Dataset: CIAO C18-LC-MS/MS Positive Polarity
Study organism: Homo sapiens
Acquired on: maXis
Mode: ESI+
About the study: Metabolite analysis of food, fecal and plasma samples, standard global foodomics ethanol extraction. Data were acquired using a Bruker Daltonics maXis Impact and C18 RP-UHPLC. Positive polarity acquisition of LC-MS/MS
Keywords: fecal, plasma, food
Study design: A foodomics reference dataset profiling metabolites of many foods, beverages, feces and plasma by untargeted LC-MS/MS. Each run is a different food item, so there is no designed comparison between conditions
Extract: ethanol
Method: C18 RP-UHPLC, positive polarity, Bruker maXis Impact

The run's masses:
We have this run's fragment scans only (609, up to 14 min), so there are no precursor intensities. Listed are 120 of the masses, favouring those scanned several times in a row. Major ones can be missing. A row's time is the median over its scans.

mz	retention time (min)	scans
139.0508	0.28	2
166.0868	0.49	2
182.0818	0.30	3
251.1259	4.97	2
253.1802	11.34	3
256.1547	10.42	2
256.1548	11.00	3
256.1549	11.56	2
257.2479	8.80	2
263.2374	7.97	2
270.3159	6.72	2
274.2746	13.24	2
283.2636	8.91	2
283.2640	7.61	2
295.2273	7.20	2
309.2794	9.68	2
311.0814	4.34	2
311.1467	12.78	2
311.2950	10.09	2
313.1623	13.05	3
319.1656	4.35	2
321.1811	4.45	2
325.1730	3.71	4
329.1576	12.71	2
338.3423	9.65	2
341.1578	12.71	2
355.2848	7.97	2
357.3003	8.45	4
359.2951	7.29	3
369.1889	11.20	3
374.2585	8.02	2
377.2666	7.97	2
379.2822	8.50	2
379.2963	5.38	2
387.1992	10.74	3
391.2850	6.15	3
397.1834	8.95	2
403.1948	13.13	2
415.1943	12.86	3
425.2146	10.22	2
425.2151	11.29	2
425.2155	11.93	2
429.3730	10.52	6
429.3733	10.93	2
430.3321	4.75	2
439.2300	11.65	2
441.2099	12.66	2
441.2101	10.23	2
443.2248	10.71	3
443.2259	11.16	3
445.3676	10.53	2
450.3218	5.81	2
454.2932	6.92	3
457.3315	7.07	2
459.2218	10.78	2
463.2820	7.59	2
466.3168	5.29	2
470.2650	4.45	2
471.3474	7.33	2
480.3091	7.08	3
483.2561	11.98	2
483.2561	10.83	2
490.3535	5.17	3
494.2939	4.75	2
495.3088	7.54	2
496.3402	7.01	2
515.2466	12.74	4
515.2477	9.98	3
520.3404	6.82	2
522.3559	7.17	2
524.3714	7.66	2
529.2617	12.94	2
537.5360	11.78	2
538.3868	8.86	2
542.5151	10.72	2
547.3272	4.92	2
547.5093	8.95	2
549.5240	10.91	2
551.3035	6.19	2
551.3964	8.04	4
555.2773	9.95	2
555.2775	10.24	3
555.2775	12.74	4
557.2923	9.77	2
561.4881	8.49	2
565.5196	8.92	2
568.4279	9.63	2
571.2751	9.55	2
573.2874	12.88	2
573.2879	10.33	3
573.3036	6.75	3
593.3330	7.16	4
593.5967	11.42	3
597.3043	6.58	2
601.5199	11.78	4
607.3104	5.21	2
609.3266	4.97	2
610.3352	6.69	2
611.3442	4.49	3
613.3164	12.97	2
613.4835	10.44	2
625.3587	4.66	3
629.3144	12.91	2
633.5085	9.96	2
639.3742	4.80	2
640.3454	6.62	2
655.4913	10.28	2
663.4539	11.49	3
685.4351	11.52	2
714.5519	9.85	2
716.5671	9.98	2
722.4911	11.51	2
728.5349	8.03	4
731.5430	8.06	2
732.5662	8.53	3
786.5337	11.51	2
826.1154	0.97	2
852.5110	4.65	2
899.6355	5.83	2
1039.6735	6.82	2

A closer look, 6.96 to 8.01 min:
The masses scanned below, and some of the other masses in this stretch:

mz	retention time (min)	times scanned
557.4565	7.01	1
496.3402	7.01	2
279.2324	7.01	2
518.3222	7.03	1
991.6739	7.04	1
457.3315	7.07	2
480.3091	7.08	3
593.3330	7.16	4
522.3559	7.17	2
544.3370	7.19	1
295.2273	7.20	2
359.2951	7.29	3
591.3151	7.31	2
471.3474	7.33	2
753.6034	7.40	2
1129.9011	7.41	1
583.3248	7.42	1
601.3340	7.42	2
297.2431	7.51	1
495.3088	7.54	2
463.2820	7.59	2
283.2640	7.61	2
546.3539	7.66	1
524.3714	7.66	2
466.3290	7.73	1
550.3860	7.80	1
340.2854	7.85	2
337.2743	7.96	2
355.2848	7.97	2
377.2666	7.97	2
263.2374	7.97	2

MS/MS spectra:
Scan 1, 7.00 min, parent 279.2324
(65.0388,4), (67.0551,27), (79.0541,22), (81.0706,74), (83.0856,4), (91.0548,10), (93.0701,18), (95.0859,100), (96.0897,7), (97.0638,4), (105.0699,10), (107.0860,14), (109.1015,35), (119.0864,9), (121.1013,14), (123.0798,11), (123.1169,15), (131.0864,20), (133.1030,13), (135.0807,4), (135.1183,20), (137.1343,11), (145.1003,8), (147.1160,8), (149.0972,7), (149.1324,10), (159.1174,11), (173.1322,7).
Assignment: Probably FA 18:3, C18H30O2, as [M+H]+.
Peak assignments:
  65.0388 = C5H5+
  67.0551 = C5H7+
  79.0541 = C6H7+
  81.0706 = C6H9+
  83.0856 = C6H11+
  91.0548 = C7H7+
  93.0701 = C7H9+
  95.0859 = C7H11+
  105.0699 = C8H9+
  107.0860 = C8H11+
  109.1015 = C8H13+
  119.0864 = C9H11+
  123.1169 = C9H15+
  131.0864 = C10H11+
  135.0807 = C9H11O+
  135.1183 = C10H15+
  149.0972 = C10H13O+
  149.1324 = C11H17+

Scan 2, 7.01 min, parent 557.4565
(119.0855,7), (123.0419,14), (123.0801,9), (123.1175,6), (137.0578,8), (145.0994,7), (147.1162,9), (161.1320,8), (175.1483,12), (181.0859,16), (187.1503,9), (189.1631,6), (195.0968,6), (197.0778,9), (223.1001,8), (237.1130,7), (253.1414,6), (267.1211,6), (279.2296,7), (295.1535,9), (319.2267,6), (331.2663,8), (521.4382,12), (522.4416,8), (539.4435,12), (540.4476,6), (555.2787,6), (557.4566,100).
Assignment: Elutes with scan 1, and together they fit one molecule, C18H30O2, as [M+H]+ there and [2M+H]+ here. So this ion is probably C36H61O4+.

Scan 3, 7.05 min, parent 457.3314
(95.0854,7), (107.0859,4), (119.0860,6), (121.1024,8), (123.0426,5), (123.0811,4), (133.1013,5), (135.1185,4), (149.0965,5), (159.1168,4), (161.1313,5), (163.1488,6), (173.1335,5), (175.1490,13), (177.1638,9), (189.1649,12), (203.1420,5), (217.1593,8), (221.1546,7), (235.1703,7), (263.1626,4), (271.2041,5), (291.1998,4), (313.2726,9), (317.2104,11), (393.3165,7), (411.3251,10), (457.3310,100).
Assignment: Likely formula C29H44O4 ([M+H]+, ion C29H45O4+).
Candidates for C29H44O4 [M+H]+, with the chance of each:
  0.30 CC1C(O)CCC2(C)C1CCC1(C)C2C(=O)C=C2C3CC(C)(C(=O)O)CCC3(C)CCC21C
  0.19 CC12CCC(C(=O)O)CC1C1=CC(=O)C3C4(C)CCC(O)C(C)(C)C4CCC3(C)C1(C)CC2
  0.08 CC1(C(=O)O)CCC2(C)CCC3C(=CC(=O)C4C3(C)CCC3C(C)(C)C(O)CCC34C)C2C1
  0.04 CC1(C(=O)O)CCC2(C)CCC3(C)C(=CC(=O)C4C3CCC3C(C)(C)C(O)CCC43C)C2C1
  0.39 none of these
Peak assignments:
  95.0854 = C7H11+
  107.0859 = C8H11+
  119.0860 = C9H11+
  133.1013 = C10H13+
  149.0965 = C10H13O+
  159.1168 = C12H15+
  163.1488 = C12H19+
  173.1335 = C13H17+
  175.1490 = C13H19+
  177.1638 = C13H21+
  189.1649 = C14H21+
  217.1593 = C15H21O+
  221.1546 = C14H21O2+
  235.1703 = C15H23O2+
  393.3165 = C28H41O+
  457.3310 = C29H45O4+ (precursor)

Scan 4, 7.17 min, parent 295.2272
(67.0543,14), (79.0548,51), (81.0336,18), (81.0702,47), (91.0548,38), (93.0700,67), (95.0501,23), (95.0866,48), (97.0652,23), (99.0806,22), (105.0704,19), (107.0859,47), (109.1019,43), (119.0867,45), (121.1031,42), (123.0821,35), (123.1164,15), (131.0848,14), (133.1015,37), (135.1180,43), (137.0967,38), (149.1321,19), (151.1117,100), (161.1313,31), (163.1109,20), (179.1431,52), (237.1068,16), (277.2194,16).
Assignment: The ion is C18H31O3+.
Peak assignments:
  67.0543 = C5H7+
  79.0548 = C6H7+
  81.0336 = C5H5O+
  81.0702 = C6H9+
  91.0548 = C7H7+
  93.0700 = C7H9+
  95.0501 = C6H7O+
  95.0866 = C7H11+
  97.0652 = C6H9O+
  99.0806 = C6H11O+
  105.0704 = C8H9+
  107.0859 = C8H11+
  109.1019 = C8H13+
  119.0867 = C9H11+
  123.1164 = C9H15+
  133.1015 = C10H13+
  135.1180 = C10H15+
  137.0967 = C9H13O+
  149.1321 = C11H17+
  151.1117 = C10H15O+
  179.1431 = C12H19O+

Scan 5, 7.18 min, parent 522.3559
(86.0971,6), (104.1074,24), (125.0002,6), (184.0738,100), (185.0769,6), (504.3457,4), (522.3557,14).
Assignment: lysophosphatidylcholine; LPC 18:1; C26H52NO7P; [M+H]+.
Peak assignments:
  86.0971 = C5H12N+
  104.1074 = C5H14NO+
  125.0002 = C2H6O4P+
  184.0738 = C5H15NO4P+
  504.3457 = C26H51NO6P+
  522.3557 = C26H53NO7P+ (precursor)

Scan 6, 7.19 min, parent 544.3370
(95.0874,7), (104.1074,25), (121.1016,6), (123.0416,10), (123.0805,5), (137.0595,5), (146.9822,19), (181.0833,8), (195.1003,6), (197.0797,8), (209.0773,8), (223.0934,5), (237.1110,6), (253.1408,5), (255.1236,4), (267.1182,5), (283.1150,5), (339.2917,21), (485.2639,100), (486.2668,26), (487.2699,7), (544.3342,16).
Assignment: Elutes with scan 5, and together they fit one molecule, C26H52NO7P, as [M+H]+ there and [M+Na]+ here. So this ion is probably C26H52NNaO7P+.
Peak assignments:
  104.1074 = C5H14NO+
  146.9822 = C2H5NaO4P+
  181.0833 = C8H14NaO3+
  339.2917 = C21H39O3+
  485.2639 = C23H43NaO7P+
  544.3342 = C26H52NNaO7P+ (precursor)

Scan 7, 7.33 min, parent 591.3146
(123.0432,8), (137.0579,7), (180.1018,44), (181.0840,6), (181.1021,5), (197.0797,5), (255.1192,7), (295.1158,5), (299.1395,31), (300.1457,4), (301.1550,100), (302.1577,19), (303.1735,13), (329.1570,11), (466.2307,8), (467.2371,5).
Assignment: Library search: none. Formula: undetermined.

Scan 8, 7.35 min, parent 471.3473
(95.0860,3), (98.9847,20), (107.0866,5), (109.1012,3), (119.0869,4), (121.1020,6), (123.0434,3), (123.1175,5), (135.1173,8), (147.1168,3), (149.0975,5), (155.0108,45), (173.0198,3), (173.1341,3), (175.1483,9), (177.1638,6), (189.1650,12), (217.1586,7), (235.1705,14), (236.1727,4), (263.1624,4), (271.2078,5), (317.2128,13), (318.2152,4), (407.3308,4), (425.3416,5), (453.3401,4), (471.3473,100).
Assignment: Tentatively enoxolone, CC1(C(=O)O)CCC2(C)CCC3(C)C(=CC(=O)C4C5(C)CCC(O)C(C)(C)C5CCC43C)C2C1 (C30H46O4, [M+H]+). Class: Prenol lipids.
Candidates for C30H46O4 [M+H]+, with the chance of each:
  0.63 enoxolone, CC1(C(=O)O)CCC2(C)CCC3(C)C(=CC(=O)C4C5(C)CCC(O)C(C)(C)C5CCC43C)C2C1
  0.07 Obtusilin, CC1CCC2(C(=O)O)CCC3(C)C(=CC(=O)C4C5(C)CCC(O)C(C)(C)C5CCC43C)C2C1C
  0.05 CC1(OC=O)CCC2(C)CCC3(C)C(=CC(=O)C4C5(C)CCC(O)C(C)(C)C5CCC43C)C2C1
  0.05 CC1(C)CCC2(C(=O)O)CCC3(C)C(=CC(=O)C4C5(C)CCC(O)C(C)(C)C5CCC43C)C2C1
  0.20 none of these
Peak assignments:
  95.0860 = C7H11+
  107.0866 = C8H11+
  109.1012 = C8H13+
  119.0869 = C9H11+
  123.1175 = C9H15+
  135.1173 = C10H15+
  147.1168 = C11H15+
  149.0975 = C10H13O+
  175.1483 = C13H19+
  177.1638 = C13H21+
  189.1650 = C14H21+
  217.1586 = C15H21O+
  235.1705 = C15H23O2+
  317.2128 = C20H29O3+
  407.3308 = C29H43O+
  425.3416 = C29H45O2+
  471.3473 = C30H47O4+ (precursor)

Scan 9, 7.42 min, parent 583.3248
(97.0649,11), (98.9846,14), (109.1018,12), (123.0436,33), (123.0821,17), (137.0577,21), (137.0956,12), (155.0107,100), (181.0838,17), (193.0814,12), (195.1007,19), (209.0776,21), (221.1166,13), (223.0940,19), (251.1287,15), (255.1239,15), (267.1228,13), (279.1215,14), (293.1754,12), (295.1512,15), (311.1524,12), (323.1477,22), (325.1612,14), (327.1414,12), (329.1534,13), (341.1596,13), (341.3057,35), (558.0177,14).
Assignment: Ion formula probably C32H48NaO8+.
Peak assignments:
  97.0649 = C6H9O+
  109.1018 = C8H13+
  137.0956 = C9H13O+
  181.0838 = C8H14NaO3+
  221.1166 = C11H18NaO3+
  223.0940 = C10H16NaO4+
  251.1287 = C14H19O4+
  267.1228 = C14H19O5+
  279.1215 = C13H20NaO5+
  293.1754 = C17H25O4+
  323.1477 = C15H24NaO6+
  327.1414 = C14H24NaO7+
  341.3057 = C21H41O3+

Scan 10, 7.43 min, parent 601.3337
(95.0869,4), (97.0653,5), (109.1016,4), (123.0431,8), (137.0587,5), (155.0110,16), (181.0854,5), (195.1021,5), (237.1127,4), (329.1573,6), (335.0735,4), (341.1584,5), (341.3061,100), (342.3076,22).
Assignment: Probably LPI 18:0, C27H53O12P, as [M+H]+.
Peak assignments:
  97.0653 = C6H9O+
  109.1016 = C8H13+
  155.0110 = C3H8O5P+
  341.3061 = C21H41O3+

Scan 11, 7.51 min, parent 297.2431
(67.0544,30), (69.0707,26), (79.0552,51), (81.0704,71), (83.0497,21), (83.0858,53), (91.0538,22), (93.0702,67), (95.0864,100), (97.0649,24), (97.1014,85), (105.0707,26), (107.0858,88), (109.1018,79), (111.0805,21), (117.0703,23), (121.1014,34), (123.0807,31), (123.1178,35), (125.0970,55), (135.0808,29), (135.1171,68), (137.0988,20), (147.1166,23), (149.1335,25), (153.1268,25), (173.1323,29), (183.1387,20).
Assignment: Tentatively the lipid FA 18:2;O (C18H32O3, [M+H]+).
Peak assignments:
  67.0544 = C5H7+
  69.0707 = C5H9+
  79.0552 = C6H7+
  81.0704 = C6H9+
  83.0497 = C5H7O+
  83.0858 = C6H11+
  91.0538 = C7H7+
  93.0702 = C7H9+
  95.0864 = C7H11+
  97.0649 = C6H9O+
  97.1014 = C7H13+
  105.0707 = C8H9+
  107.0858 = C8H11+
  109.1018 = C8H13+
  111.0805 = C7H11O+
  117.0703 = C9H9+
  123.1178 = C9H15+
  125.0970 = C8H13O+
  135.0808 = C9H11O+
  135.1171 = C10H15+
  147.1166 = C11H15+
  149.1335 = C11H17+
  183.1387 = C11H19O2+

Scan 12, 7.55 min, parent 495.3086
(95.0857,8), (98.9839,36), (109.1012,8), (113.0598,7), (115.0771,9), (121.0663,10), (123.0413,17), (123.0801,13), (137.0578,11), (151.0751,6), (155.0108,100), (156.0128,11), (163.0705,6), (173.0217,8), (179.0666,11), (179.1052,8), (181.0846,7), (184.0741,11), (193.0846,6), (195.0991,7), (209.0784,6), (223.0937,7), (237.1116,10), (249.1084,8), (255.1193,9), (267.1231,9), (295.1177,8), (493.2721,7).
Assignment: Likely formula C24H47O8P ([M+H]+, ion C24H48O8P+). Class: Glycerophospholipids. A better scan would help confirm this.
Peak assignments:
  95.0857 = C7H11+
  98.9839 = H4O4P+
  109.1012 = C8H13+
  113.0598 = C6H9O2+
  151.0751 = C9H11O2+
  155.0108 = C3H8O5P+
  173.0217 = C3H10O6P+
  267.1231 = C14H19O5+

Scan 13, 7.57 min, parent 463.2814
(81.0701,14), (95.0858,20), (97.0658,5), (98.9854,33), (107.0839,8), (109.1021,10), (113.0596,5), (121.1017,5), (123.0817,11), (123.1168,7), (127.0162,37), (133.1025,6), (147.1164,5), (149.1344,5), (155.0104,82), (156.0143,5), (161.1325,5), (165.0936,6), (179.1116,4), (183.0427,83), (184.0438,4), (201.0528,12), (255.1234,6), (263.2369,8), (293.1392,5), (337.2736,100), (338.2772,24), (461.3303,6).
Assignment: Likely formula C23H43O7P ([M+H]+, ion C23H44O7P+). Class: Glycerophospholipids.
Candidates for C23H43O7P [M+H]+, with the chance of each:
  0.50 CCCCCC=CCC=CCCCCCCCC(=O)OCC(O)COP(=O)(O)OCC
  0.03 CCCCCC=CCC=CCCCCCCCC(=O)OC(CO)COP(=O)(O)OCC (in silico)
  0.47 none of these
Peak assignments:
  81.0701 = C6H9+
  95.0858 = C7H11+
  97.0658 = C6H9O+
  98.9854 = H4O4P+
  109.1021 = C8H13+
  113.0596 = C6H9O2+
  123.1168 = C9H15+
  127.0162 = C2H8O4P+
  133.1025 = C10H13+
  147.1164 = C11H15+
  155.0104 = C3H8O5P+
  161.1325 = C12H17+
  183.0427 = C5H12O5P+
  201.0528 = C5H14O6P+
  263.2369 = C18H31O+

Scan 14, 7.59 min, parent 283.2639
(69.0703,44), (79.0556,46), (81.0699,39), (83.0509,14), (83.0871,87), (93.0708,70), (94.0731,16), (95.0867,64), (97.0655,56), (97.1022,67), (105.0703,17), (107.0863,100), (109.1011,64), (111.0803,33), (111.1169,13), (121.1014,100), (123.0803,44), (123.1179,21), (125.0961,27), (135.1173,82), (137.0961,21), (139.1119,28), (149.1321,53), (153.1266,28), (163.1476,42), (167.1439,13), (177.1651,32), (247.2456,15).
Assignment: Likely formula C18H34O2 ([M+H]+, ion C18H35O2+).
Peak assignments:
  69.0703 = C5H9+
  81.0699 = C6H9+
  93.0708 = C7H9+
  95.0867 = C7H11+
  97.0655 = C6H9O+
  97.1022 = C7H13+
  105.0703 = C8H9+
  107.0863 = C8H11+
  109.1011 = C8H13+
  111.0803 = C7H11O+
  111.1169 = C8H15+
  123.1179 = C9H15+
  125.0961 = C8H13O+
  135.1173 = C10H15+
  137.0961 = C9H13O+
  139.1119 = C9H15O+
  149.1321 = C11H17+
  167.1439 = C11H19O+

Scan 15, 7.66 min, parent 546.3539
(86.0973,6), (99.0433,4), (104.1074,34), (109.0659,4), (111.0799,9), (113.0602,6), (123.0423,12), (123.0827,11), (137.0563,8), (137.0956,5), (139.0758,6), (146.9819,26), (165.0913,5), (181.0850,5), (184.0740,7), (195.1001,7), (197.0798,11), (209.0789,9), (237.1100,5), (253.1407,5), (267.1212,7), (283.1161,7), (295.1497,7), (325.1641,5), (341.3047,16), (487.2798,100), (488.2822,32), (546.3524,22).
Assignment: Probably LPC 18:0, C26H54NO7P, as [M+Na]+.
Peak assignments:
  86.0973 = C5H12N+
  104.1074 = C5H14NO+
  109.0659 = C7H9O+
  111.0799 = C7H11O+
  113.0602 = C6H9O2+
  139.0758 = C8H11O2+
  146.9819 = C2H5NaO4P+
  165.0913 = C10H13O2+
  181.0850 = C8H14NaO3+
  487.2798 = C23H45NaO7P+
  546.3524 = C26H54NNaO7P+ (precursor)

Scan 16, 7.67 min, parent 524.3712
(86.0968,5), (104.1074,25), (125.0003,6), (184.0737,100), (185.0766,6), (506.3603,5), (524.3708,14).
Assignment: Appears at about the same time as scan 15, and together they fit one molecule, C26H54NO7P, as [M+Na]+ there and [M+H]+ here. Level 3: LPC 18:0 | C26H54NO7P | [M+H]+.
Peak assignments:
  86.0968 = C5H12N+
  104.1074 = C5H14NO+
  125.0003 = C2H6O4P+
  184.0737 = C5H15NO4P+
  524.3708 = C26H55NO7P+ (precursor)

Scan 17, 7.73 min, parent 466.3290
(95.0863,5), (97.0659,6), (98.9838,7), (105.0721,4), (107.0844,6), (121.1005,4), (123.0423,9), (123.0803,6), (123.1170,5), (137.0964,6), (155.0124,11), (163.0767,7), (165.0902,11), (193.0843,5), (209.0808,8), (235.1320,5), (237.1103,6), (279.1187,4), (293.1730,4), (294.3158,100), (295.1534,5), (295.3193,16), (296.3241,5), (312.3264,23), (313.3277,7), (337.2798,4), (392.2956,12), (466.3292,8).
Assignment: Probably LPE O-18:1, C23H48NO6P, as [M+H]+.
Peak assignments:
  95.0863 = C7H11+
  97.0659 = C6H9O+
  98.9838 = H4O4P+
  123.1170 = C9H15+
  137.0964 = C9H13O+
  163.0767 = C10H11O2+
  294.3158 = C20H40N+
  312.3264 = C20H42NO+
  466.3292 = C23H49NO6P+ (precursor)

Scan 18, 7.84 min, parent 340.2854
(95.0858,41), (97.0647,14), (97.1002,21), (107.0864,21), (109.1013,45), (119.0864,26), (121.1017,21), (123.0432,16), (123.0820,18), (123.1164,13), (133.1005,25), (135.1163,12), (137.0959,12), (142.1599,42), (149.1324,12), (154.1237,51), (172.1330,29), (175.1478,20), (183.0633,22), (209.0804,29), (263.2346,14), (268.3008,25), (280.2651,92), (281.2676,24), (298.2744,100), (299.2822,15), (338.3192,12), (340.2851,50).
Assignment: Likely formula C20H37NO3 ([M+H]+, ion C20H38NO3+). Class: Fatty Acyls.
Peak assignments:
  95.0858 = C7H11+
  97.0647 = C6H9O+
  107.0864 = C8H11+
  109.1013 = C8H13+
  119.0864 = C9H11+
  123.1164 = C9H15+
  135.1163 = C10H15+
  137.0959 = C9H13O+
  142.1599 = C9H20N+
  149.1324 = C11H17+
  154.1237 = C9H16NO+
  172.1330 = C9H18NO2+
  175.1478 = C13H19+
  268.3008 = C18H38N+
  280.2651 = C18H34NO+
  298.2744 = C18H36NO2+
  340.2851 = C20H38NO3+ (precursor)

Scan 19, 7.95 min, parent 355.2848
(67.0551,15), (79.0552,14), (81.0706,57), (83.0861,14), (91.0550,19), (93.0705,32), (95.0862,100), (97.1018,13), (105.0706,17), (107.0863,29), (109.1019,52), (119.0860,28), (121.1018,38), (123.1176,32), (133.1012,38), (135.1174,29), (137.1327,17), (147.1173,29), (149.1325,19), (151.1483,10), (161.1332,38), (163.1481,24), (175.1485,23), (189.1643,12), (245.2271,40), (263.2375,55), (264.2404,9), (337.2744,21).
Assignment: Likely formula C21H38O4 ([M+H]+, ion C21H39O4+).
Peak assignments:
  67.0551 = C5H7+
  79.0552 = C6H7+
  81.0706 = C6H9+
  83.0861 = C6H11+
  91.0550 = C7H7+
  93.0705 = C7H9+
  95.0862 = C7H11+
  97.1018 = C7H13+
  105.0706 = C8H9+
  107.0863 = C8H11+
  109.1019 = C8H13+
  119.0860 = C9H11+
  123.1176 = C9H15+
  133.1012 = C10H13+
  135.1174 = C10H15+
  137.1327 = C10H17+
  147.1173 = C11H15+
  149.1325 = C11H17+
  151.1483 = C11H19+
  161.1332 = C12H17+
  163.1481 = C12H19+
  175.1485 = C13H19+
  189.1643 = C14H21+
  245.2271 = C18H29+
  263.2375 = C18H31O+
  337.2744 = C21H37O3+

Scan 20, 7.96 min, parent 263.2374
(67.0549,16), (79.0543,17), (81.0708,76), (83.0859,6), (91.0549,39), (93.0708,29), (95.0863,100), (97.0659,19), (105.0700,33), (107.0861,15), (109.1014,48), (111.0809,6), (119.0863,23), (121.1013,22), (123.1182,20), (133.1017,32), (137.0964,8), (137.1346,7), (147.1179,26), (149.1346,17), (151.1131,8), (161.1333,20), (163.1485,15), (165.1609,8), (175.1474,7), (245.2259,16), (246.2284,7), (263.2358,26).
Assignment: The ion is C18H31O+. Class: Fatty Acyls.
Peak assignments:
  67.0549 = C5H7+
  79.0543 = C6H7+
  81.0708 = C6H9+
  83.0859 = C6H11+
  91.0549 = C7H7+
  93.0708 = C7H9+
  95.0863 = C7H11+
  97.0659 = C6H9O+
  105.0700 = C8H9+
  107.0861 = C8H11+
  109.1014 = C8H13+
  111.0809 = C7H11O+
  119.0863 = C9H11+
  123.1182 = C9H15+
  133.1017 = C10H13+
  137.0964 = C9H13O+
  147.1179 = C11H15+
  151.1131 = C10H15O+
  161.1333 = C12H17+
  163.1485 = C12H19+
  263.2358 = C18H31O+ (precursor)

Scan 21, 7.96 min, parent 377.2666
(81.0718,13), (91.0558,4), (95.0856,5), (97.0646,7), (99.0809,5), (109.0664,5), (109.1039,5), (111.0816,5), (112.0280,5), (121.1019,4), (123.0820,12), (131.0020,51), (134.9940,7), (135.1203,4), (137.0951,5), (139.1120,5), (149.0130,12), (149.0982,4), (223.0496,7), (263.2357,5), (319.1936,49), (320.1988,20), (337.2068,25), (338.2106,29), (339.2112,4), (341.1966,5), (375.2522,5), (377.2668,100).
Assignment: Appears at about the same time as scan 19, and the two masses fit one molecule, C21H38O4, as [M+H]+ there and [M+Na]+ here. That would make the ion C21H38NaO4+.

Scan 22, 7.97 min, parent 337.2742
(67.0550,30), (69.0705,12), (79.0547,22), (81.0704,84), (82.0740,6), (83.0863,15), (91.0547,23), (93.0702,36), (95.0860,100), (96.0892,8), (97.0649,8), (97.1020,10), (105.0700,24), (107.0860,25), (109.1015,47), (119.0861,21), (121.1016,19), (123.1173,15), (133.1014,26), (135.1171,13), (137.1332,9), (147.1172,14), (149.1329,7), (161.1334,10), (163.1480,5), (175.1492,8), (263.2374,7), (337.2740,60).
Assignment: Elutes with scan 19, and together they fit one molecule, C21H38O4, as [M+H]+ there and [M+H-H2O]+ here. So this ion is probably C21H37O3+.
Peak assignments:
  67.0550 = C5H7+
  69.0705 = C5H9+
  79.0547 = C6H7+
  81.0704 = C6H9+
  83.0863 = C6H11+
  91.0547 = C7H7+
  93.0702 = C7H9+
  95.0860 = C7H11+
  97.0649 = C6H9O+
  97.1020 = C7H13+
  105.0700 = C8H9+
  107.0860 = C8H11+
  109.1015 = C8H13+
  119.0861 = C9H11+
  123.1173 = C9H15+
  133.1014 = C10H13+
  135.1171 = C10H15+
  137.1332 = C10H17+
  147.1172 = C11H15+
  149.1329 = C11H17+
  161.1334 = C12H17+
  163.1480 = C12H19+
  175.1492 = C13H19+
  263.2374 = C18H31O+
  337.2740 = C21H37O3+ (precursor)

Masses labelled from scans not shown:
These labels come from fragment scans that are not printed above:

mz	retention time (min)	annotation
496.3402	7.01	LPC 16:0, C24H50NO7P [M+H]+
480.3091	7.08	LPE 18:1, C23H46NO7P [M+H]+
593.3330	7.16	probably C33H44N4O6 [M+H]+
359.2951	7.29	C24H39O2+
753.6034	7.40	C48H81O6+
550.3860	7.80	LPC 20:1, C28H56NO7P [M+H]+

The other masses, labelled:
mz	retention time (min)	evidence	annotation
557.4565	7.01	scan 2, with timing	probably [2M+H]+ of the molecule that gives 279.2324 (likely FA 18:3)
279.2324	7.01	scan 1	likely FA 18:3, C18H30O2 [M+H]+
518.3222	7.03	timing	probably [M+Na]+ of the molecule that gives 496.3402 (LPC 16:0)
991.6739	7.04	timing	probably [2M+H]+ of the molecule that gives 496.3402 (LPC 16:0)
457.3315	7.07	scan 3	probably C29H44O4 [M+H]+
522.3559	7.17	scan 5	LPC 18:1, C26H52NO7P [M+H]+
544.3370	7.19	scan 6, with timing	probably [M+Na]+ of the molecule that gives 522.3559 (LPC 18:1)
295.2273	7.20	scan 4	C18H31O3+
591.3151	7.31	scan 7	not assigned
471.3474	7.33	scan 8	tentatively enoxolone, C30H46O4 [M+H]+
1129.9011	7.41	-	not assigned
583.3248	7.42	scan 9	tentatively C32H48NaO8+
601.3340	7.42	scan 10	likely LPI 18:0, C27H53O12P [M+H]+
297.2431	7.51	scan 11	tentatively FA 18:2;O, C18H32O3 [M+H]+
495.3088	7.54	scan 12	probably C24H47O8P [M+H]+
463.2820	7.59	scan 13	probably C23H43O7P [M+H]+
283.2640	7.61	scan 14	probably C18H34O2 [M+H]+
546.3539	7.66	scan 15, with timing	probably [M+Na]+ of the molecule that gives 524.3714 (LPC 18:0)
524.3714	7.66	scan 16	LPC 18:0, C26H54NO7P [M+H]+
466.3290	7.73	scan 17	likely LPE O-18:1, C23H48NO6P [M+H]+
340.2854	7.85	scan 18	probably C20H37NO3 [M+H]+
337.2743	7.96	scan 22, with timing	probably [M+H-H2O]+ of the molecule that gives 355.2848 (C21H38O4)
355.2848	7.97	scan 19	probably C21H38O4 [M+H]+
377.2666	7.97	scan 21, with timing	probably [M+Na]+ of the molecule that gives 355.2848 (C21H38O4)
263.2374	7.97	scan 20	C18H31O+

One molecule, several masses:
- At 7.01 min, 3 masses probably come from one molecule, LPC 16:0 (C24H50NO7P): 496.3402 [M+H]+, 518.3222 [M+Na]+ and 991.6739 [2M+H]+.
- At 7.01 min, 2 masses probably come from one molecule, likely FA 18:3 (C18H30O2): 279.2324 [M+H]+ and 557.4565 [2M+H]+.
- At 7.17 min, 2 masses probably come from one molecule, LPC 18:1 (C26H52NO7P): 522.3559 [M+H]+ and 544.3370 [M+Na]+.
- At 7.66 min, 2 masses probably come from one molecule, LPC 18:0 (C26H54NO7P): 524.3714 [M+H]+ and 546.3539 [M+Na]+.
- At 7.97 min, 3 masses probably come from one molecule, C21H38O4: 355.2848 [M+H]+, 377.2666 [M+Na]+ and 337.2743 [M+H-H2O]+.